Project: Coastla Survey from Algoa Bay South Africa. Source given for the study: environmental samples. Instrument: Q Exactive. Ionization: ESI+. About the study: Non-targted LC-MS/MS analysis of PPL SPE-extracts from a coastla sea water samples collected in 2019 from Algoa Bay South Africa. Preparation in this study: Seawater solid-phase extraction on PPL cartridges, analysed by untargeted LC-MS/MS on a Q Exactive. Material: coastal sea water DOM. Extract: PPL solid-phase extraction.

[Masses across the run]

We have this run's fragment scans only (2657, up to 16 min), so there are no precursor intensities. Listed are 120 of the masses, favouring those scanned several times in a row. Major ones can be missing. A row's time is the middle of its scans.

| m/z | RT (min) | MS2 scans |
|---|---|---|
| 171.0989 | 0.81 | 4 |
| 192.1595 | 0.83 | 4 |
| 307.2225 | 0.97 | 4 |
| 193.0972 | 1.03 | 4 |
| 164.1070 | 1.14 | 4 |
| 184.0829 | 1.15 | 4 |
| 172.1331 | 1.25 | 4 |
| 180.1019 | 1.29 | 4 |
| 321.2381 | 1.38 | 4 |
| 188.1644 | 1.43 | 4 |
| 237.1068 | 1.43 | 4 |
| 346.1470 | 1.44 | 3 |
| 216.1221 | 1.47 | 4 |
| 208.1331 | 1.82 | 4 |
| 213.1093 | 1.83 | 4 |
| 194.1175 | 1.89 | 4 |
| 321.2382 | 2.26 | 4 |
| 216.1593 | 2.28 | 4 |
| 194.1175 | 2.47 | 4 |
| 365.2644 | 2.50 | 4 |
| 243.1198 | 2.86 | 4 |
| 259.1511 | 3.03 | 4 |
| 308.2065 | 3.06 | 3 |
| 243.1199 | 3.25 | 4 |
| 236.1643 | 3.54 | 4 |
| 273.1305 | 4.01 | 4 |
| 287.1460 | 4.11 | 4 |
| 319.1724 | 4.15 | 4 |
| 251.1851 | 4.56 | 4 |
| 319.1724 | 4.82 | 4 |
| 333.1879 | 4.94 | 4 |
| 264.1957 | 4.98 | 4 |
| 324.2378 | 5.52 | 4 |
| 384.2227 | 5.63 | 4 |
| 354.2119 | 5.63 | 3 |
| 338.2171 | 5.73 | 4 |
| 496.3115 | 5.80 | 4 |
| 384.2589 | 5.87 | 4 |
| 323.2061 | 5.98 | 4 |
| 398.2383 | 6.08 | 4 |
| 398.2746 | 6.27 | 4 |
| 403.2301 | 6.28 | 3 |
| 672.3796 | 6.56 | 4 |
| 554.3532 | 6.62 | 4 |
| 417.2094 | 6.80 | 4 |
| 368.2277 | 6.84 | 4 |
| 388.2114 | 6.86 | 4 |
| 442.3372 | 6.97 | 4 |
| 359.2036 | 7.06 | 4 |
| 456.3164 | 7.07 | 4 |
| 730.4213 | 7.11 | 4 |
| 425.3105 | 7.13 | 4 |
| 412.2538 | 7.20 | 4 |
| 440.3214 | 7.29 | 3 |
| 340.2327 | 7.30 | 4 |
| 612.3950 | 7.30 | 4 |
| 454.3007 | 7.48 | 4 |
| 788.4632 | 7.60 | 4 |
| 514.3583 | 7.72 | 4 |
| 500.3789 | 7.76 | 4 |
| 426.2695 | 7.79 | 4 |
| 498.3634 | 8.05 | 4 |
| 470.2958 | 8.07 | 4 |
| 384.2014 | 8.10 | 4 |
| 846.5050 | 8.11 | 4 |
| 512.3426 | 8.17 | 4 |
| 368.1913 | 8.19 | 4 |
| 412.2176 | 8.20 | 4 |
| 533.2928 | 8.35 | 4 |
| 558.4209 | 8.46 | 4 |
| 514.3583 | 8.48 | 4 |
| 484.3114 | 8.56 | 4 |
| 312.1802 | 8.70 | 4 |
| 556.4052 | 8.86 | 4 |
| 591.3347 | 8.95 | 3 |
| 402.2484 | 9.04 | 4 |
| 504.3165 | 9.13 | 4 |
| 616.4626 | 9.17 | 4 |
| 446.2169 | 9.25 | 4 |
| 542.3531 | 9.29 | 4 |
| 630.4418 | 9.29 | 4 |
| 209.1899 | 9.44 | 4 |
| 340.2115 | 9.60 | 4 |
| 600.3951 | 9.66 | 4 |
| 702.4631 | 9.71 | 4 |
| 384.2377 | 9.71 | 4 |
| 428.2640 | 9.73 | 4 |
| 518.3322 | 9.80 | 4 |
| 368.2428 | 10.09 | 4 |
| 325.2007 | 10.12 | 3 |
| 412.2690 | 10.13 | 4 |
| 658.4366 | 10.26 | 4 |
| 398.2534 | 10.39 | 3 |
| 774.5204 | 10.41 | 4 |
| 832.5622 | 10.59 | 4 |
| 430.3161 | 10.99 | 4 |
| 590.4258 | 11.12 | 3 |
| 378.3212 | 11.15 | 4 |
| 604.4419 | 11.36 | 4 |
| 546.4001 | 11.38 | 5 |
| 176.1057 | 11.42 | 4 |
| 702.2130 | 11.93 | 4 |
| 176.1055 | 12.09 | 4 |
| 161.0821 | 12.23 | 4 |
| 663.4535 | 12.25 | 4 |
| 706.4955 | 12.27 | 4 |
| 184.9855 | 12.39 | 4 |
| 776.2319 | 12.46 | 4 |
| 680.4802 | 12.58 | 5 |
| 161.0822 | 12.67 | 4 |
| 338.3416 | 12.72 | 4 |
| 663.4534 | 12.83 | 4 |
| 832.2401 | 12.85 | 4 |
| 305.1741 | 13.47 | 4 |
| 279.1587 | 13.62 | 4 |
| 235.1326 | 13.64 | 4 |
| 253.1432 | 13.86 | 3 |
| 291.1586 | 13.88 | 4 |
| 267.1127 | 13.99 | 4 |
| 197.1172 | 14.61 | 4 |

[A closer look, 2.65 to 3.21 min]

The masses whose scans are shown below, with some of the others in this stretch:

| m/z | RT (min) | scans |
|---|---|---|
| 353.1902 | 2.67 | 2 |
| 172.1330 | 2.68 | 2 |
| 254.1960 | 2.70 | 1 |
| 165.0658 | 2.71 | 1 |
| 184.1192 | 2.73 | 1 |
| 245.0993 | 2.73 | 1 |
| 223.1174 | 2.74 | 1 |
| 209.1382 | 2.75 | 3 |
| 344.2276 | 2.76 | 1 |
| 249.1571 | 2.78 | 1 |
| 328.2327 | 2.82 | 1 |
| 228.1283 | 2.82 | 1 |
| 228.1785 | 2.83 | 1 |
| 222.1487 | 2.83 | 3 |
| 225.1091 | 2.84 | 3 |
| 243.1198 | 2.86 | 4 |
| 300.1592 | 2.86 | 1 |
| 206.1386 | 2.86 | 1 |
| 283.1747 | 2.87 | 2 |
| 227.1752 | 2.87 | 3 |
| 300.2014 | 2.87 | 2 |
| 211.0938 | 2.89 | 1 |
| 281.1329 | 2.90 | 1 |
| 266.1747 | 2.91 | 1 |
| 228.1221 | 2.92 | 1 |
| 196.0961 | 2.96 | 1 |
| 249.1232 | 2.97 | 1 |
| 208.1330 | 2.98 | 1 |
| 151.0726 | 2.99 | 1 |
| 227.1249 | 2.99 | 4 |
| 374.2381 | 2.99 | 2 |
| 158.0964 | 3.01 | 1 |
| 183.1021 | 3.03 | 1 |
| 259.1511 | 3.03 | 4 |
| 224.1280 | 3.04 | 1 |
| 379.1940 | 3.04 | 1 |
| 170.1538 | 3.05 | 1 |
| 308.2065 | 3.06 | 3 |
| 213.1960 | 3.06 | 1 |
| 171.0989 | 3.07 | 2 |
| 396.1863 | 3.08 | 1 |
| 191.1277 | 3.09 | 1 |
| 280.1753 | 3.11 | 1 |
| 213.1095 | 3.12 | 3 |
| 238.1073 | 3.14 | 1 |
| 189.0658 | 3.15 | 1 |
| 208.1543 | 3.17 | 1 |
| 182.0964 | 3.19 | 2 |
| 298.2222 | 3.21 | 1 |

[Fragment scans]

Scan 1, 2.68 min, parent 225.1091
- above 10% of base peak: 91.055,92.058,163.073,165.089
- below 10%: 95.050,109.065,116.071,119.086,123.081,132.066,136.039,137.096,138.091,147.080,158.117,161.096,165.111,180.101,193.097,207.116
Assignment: Ion formula probably C8H13N6O2+. This ion alone may not settle the call.
Fragment ions: 116.071 C5H10NO2+ loss of C3H3N5 | 163.073 C6H7N6+ loss of C2H6O2 | 165.089 C6H9N6+ loss of C2H4O2

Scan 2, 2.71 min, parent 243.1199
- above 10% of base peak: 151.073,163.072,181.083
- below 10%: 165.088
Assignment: Ion formula probably C8H15N6O3+.
Fragment ions: 163.072 C6H7N6+ | 165.088 C6H9N6+ loss of C2H6O3 | 181.083 C6H9N6O+ loss of C2H6O2

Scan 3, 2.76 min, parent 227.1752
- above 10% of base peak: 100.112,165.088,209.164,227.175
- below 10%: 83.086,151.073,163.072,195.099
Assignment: Tentatively 1,8-diazacyclotetradecane-2,7-dione, O=C1CCCCC(=O)NCCCCCCN1 (C12H22N2O2, [M+H]+).
Fragment ions: 83.086 C6H11+ loss of C6H12N2O2 | 100.112 C6H14N+ loss of C6H9NO2 | 209.164 C12H21N2O+ loss of H2O | 227.175 C12H23N2O2+ precursor
Structure candidates for C12H22N2O2 [M+H]+, most likely first: 61% 1,8-diazacyclotetradecane-2,7-dione, O=C1CCCCC(=O)NCCCCCCN1 | 39% not listed

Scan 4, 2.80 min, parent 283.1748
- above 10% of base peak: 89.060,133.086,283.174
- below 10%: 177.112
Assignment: Putatively Hexaethylene glycol (C12H26O7, [M+H]+): OCCOCCOCCOCCOCCOCCO.
Fragment ions: 89.060 C4H9O2+ loss of C8H18O5 | 133.086 C6H13O3+ loss of C6H14O4 | 177.112 C8H17O4+ loss of C4H10O3 | 283.174 C12H27O7+ precursor

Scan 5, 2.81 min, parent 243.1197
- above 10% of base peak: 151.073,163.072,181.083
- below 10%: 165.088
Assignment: Ion formula probably C8H15N6O3+.
Fragment ions: 163.072 C6H7N6+ | 181.083 C6H9N6O+ loss of C2H6O2

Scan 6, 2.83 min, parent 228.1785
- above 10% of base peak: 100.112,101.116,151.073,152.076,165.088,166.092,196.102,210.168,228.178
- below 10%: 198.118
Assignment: Ion formula probably C12H23N2O2+. The selected precursor is its M+1 isotope peak.

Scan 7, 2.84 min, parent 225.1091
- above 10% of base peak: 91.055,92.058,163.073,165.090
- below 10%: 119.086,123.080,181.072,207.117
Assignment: Ion formula probably C10H18NaO4+. This spectrum alone may not be enough to confirm it.
Fragment ions: 91.055 C7H7+ | 163.073 C8H12NaO2+ loss of C2H6O2 | 165.090 C8H14NaO2+ loss of C2H4O2

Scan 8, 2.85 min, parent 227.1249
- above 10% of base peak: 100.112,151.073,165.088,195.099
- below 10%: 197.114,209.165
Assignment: Ion formula probably C8H15N6O2+. This ion alone may not settle the call.
Fragment ions: 165.088 C6H9N6+ loss of C2H6O2 | 195.099 C7H11N6O+ loss of CH4O | 197.114 C7H13N6O+ loss of CH2O

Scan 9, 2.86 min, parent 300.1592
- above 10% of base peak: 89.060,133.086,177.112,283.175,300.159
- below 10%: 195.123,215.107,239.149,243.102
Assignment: Composition C18H22NO3+; not identified further.
Fragment ions: 215.107 C14H15O2+ loss of C4H7NO | 300.159 C18H22NO3+ precursor

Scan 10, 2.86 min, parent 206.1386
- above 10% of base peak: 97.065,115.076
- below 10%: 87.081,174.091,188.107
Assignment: Ion C9H20NO4+, likely [M+NH4]+ of C9H16O4; structure open.
Fragment ions: 97.065 C6H9O+ | 115.076 C6H11O2+ loss of C3H9NO2

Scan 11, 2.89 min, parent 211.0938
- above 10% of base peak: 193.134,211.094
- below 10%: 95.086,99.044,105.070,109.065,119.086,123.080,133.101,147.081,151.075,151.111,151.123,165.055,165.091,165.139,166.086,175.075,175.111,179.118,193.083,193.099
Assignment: Appears at about the same time as scan 10, and the two masses fit one molecule, C9H16O4, as [M+NH4]+ there and [M+Na]+ here. From this scan alone: Mass differences fit H2O to 193.083. Fragments with one fitting formula: 99.044 C5H7O2+, 95.086 C7H11+. Formula: undetermined. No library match.

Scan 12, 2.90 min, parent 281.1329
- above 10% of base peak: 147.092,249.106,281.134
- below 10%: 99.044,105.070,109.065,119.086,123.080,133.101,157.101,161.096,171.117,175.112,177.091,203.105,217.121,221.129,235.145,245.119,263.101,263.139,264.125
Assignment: Ion C9H18N6NaO3+, likely [M+Na]+ of C9H18N6O3; structure open. This ion alone may not settle the call.
Fragment ions: 99.044 C5H7O2+ loss of C4H11N6NaO | 203.105 C9H11N6+ | 249.106 C8H14N6NaO2+ loss of CH4O | 281.134 C9H18N6NaO3+ precursor

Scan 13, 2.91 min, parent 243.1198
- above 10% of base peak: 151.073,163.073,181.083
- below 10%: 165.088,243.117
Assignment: Ion formula probably C8H15N6O3+.
Fragment ions: 163.073 C6H7N6+ | 181.083 C6H9N6O+ loss of C2H6O2

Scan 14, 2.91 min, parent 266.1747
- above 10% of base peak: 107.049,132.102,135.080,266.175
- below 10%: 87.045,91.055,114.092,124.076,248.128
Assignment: Composition C15H24NO3+; not identified further.
Fragment ions: 87.045 C4H7O2+ loss of C11H17NO | 91.055 C7H7+ loss of C8H17NO3 | 107.049 C7H7O+ loss of C8H17NO2 | 132.102 C6H14NO2+ loss of C9H10O | 135.080 C9H11O+ loss of C6H13NO2 | 266.175 C15H24NO3+ precursor

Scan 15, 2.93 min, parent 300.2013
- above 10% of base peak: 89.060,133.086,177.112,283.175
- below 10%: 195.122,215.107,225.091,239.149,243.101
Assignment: Appears at about the same time as scan 4, and together they fit one molecule, C12H26O7, as [M+H]+ there and [M+NH4]+ here. C12H26O7, seen as [M+NH4]+; assigned to Hexaethylene glycol, OCCOCCOCCOCCOCCOCCO.
Fragment ions: 89.060 C4H9O2+ | 133.086 C6H13O3+ | 239.149 C10H23O6+ loss of C2H7NO | 283.175 C12H27O7+ loss of NH3
Structure candidates for C12H26O7 [M+NH4]+, most likely first: 94% Hexaethylene glycol, OCCOCCOCCOCCOCCOCCO | 6% not listed

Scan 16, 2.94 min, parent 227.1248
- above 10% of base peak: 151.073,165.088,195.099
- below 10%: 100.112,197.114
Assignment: Ion formula probably C8H15N6O2+. This ion alone may not settle the call.
Fragment ions: 165.088 C6H9N6+ loss of C2H6O2 | 195.099 C7H11N6O+ loss of CH4O | 197.114 C7H13N6O+ loss of CH2O

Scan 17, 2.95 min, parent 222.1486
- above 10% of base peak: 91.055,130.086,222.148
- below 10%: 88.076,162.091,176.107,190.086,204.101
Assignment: Composition C13H20NO2+; not identified further.
Fragment ions: 91.055 C7H7+ loss of C6H13NO2 | 130.086 C6H12NO2+ loss of C7H8 | 176.107 C11H14NO+ loss of C2H6O | 222.148 C13H20NO2+ precursor

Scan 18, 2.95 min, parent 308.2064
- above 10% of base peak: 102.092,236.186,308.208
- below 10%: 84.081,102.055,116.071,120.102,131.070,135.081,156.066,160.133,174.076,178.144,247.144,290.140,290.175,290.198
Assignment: Ion formula probably C14H30NO6+.
Fragment ions: 84.081 C5H10N+ | 102.092 C5H12NO+ | 116.071 C5H10NO2+ loss of C9H20O4 | 120.102 C5H14NO2+ loss of C9H16O4 | 131.070 C6H11O3+ loss of C8H19NO3 | 160.133 C8H18NO2+ loss of C6H12O4 | 178.144 C8H20NO3+ loss of C6H10O3 | 236.186 C11H26NO4+ loss of C3H4O2 | 308.208 C14H30NO6+ precursor

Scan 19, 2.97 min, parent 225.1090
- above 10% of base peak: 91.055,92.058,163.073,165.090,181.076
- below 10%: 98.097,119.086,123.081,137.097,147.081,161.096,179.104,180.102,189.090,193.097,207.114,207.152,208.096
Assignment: Ion formula probably C10H18NaO4+. This spectrum alone may not be enough to confirm it.
Fragment ions: 91.055 C7H7+ | 119.086 C9H11+ | 147.081 C10H11O+ | 163.073 C8H12NaO2+ loss of C2H6O2

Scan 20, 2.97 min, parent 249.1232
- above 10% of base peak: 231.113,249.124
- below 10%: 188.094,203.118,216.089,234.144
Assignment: Ion C13H17N2O3+, likely [M+H]+ of C13H16N2O3; structure open.
Fragment ions: 203.118 C12H15N2O+ loss of CH2O2 | 231.113 C13H15N2O2+ loss of H2O | 249.124 C13H17N2O3+ precursor
Structure candidates for C13H16N2O3 [M+H]+, most likely first: 7% CC1=C(N2CC2)C(=O)C(CCO)=C(N2CC2)C1=O | 7% Cc1c(CO)c2c(n1C)C(=O)C=C(N(C)C)C2=O | 86% not listed

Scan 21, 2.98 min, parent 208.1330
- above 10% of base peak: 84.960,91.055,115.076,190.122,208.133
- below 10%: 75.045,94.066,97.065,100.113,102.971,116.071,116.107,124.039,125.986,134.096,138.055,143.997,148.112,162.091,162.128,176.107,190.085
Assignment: Composition C12H18NO2+; not identified further.
Fragment ions: 75.045 C3H7O2+ loss of C9H11N | 91.055 C7H7+ loss of C5H11NO2 | 94.066 C6H8N+ loss of C6H10O2 | 97.065 C6H9O+ loss of C6H9NO | 100.113 C6H14N+ loss of C6H4O2 | 115.076 C6H11O2+ loss of C6H7N | 116.071 C5H10NO2+ loss of C7H8 | 116.107 C6H14NO+ loss of C6H4O | 124.039 C6H6NO2+ loss of C6H12 | 134.096 C9H12N+ loss of C3H6O2 | 138.055 C7H8NO2+ loss of C5H10 | 148.112 C10H14N+ loss of C2H4O2 | 162.091 C10H12NO+ loss of C2H6O | 162.128 C11H16N+ loss of CH2O2 | 176.107 C11H14NO+ loss of CH4O | 190.122 C12H16NO+ loss of H2O | 208.133 C12H18NO2+ precursor

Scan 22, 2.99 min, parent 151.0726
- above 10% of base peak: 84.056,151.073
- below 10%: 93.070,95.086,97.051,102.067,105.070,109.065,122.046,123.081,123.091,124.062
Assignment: Mass differences fit HCN to 124.062. Fragments with one fitting formula: 109.065 C7H9O+, 97.051 C3H5N4+, 95.086 C7H11+, 84.056 C3H6N3+. Formula: undetermined. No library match.

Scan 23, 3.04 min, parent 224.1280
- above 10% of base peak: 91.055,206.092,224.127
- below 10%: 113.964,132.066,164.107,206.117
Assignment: Composition C12H18NO3+; not identified further.
Fragment ions: 91.055 C7H7+ loss of C5H11NO3 | 132.066 C5H10NO3+ loss of C7H8 | 164.107 C10H14NO+ loss of C2H4O2 | 206.117 C12H16NO2+ loss of H2O | 224.127 C12H18NO3+ precursor

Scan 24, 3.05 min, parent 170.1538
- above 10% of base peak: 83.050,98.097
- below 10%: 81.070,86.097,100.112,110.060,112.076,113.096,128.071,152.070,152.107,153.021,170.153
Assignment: Ion C10H20NO+, likely [M+H]+ of C10H19NO; structure open.
Fragment ions: 83.050 C5H7O+ loss of C5H13N | 98.097 C6H12N+ loss of C4H8O | 100.112 C6H14N+ loss of C4H6O | 113.096 C7H13O+ loss of C3H7N | 170.153 C10H20NO+ precursor

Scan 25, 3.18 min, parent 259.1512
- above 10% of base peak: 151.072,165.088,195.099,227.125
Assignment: Ion C9H19N6O3+, likely [M+H]+ of C9H18N6O3; structure open.
Fragment ions: 165.088 C6H9N6+ | 195.099 C7H11N6O+ | 227.125 C8H15N6O2+ loss of CH4O
Structure candidates for C9H18N6O3 [M+H]+, most likely first: 45% COCNc1nc(NCOC)nc(NCOC)n1 | 24% COCNc1nc(N)nc(N(COC)COC)n1 | 31% not listed

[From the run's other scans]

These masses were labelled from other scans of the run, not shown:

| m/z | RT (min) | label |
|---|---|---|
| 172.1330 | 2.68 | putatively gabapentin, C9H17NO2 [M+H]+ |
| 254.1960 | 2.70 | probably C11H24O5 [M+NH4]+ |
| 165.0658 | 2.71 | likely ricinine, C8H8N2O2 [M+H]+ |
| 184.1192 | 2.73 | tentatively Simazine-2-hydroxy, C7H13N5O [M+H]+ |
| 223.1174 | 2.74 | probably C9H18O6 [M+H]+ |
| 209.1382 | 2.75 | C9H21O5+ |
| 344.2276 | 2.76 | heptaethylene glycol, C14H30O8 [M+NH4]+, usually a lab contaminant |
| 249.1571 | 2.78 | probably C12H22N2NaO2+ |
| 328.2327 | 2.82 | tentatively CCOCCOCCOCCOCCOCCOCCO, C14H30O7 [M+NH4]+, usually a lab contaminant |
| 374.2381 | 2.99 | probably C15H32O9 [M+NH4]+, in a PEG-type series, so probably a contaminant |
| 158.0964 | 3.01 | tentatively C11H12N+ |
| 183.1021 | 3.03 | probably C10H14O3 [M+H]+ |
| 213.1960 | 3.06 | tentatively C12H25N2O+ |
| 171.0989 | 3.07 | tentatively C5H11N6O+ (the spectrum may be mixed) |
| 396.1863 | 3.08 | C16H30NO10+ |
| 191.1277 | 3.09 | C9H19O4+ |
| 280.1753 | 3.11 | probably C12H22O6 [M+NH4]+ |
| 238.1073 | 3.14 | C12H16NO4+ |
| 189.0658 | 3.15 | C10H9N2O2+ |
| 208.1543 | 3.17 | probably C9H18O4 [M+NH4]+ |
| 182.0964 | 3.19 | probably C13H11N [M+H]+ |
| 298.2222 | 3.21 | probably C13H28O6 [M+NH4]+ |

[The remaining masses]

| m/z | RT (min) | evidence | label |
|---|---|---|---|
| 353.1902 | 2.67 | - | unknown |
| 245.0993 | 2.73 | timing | probably [M+Na]+ of the molecule that gives 223.1174 (C9H18O6) |
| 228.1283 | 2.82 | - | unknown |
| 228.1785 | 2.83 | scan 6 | perhaps an isotope peak of C12H23N2O2+ |
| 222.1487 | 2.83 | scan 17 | C13H20NO2+ |
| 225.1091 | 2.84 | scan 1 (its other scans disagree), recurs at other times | tentatively C8H13N6O2+ (perhaps background, or a peak's tail) |
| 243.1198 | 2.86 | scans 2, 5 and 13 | tentatively C8H15N6O3+ |
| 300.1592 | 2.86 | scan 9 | C18H22NO3+ |
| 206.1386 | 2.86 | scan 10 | probably C9H16O4 [M+NH4]+ |
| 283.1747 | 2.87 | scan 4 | putatively Hexaethylene glycol, C12H26O7 [M+H]+, usually a lab contaminant |
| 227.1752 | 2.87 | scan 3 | tentatively 1,8-diazacyclotetradecane-2,7-dione, C12H22N2O2 [M+H]+, usually a lab contaminant |
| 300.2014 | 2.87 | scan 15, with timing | probably [M+NH4]+ of the molecule that gives 283.1747 (putatively Hexaethylene glycol), usually a lab contaminant |
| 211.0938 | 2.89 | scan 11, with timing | probably [M+Na]+ of the molecule that gives 206.1386 (C9H16O4) |
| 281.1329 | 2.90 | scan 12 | probably C9H18N6O3 [M+Na]+ |
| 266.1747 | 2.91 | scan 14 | C15H24NO3+ |
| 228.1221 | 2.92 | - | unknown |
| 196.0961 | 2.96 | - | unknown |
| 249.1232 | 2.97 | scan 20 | probably C13H16N2O3 [M+H]+ |
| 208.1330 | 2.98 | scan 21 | C12H18NO2+ |
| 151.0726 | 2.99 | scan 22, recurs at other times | unknown (perhaps background, or a peak's tail) |
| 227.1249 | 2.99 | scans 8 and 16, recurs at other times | tentatively C8H15N6O2+ (perhaps background, or a peak's tail) |
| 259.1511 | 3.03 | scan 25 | probably C9H18N6O3 [M+H]+ |
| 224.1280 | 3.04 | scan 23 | C12H18NO3+ |
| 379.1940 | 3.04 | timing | probably [M+Na]+ of the molecule that gives 374.2381 (C15H32O9), in a PEG-type series, so probably a contaminant |
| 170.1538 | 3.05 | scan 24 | probably C10H19NO [M+H]+ |
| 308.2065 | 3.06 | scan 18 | tentatively C14H30NO6+ |
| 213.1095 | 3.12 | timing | probably [M+Na]+ of the molecule that gives 208.1543 (C9H18O4) |

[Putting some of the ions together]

- At 2.74 min, 2 masses probably come from one molecule, C9H18O6: 223.1174 [M+H]+ and 245.0993 [M+Na]+.
- At 2.86 min, 2 masses probably come from one molecule, C9H16O4: 206.1386 [M+NH4]+ and 211.0938 [M+Na]+.
- At 2.87 min, 2 masses probably come from one molecule, putatively Hexaethylene glycol (C12H26O7), usually a lab contaminant: 283.1747 [M+H]+ and 300.2014 [M+NH4]+.
- At 2.99 min, 2 masses probably come from one molecule, C15H32O9, in a PEG-type series, so probably a contaminant: 374.2381 [M+NH4]+ and 379.1940 [M+Na]+.
- At 3.17 min, 2 masses probably come from one molecule, C9H18O4: 208.1543 [M+NH4]+ and 213.1095 [M+Na]+.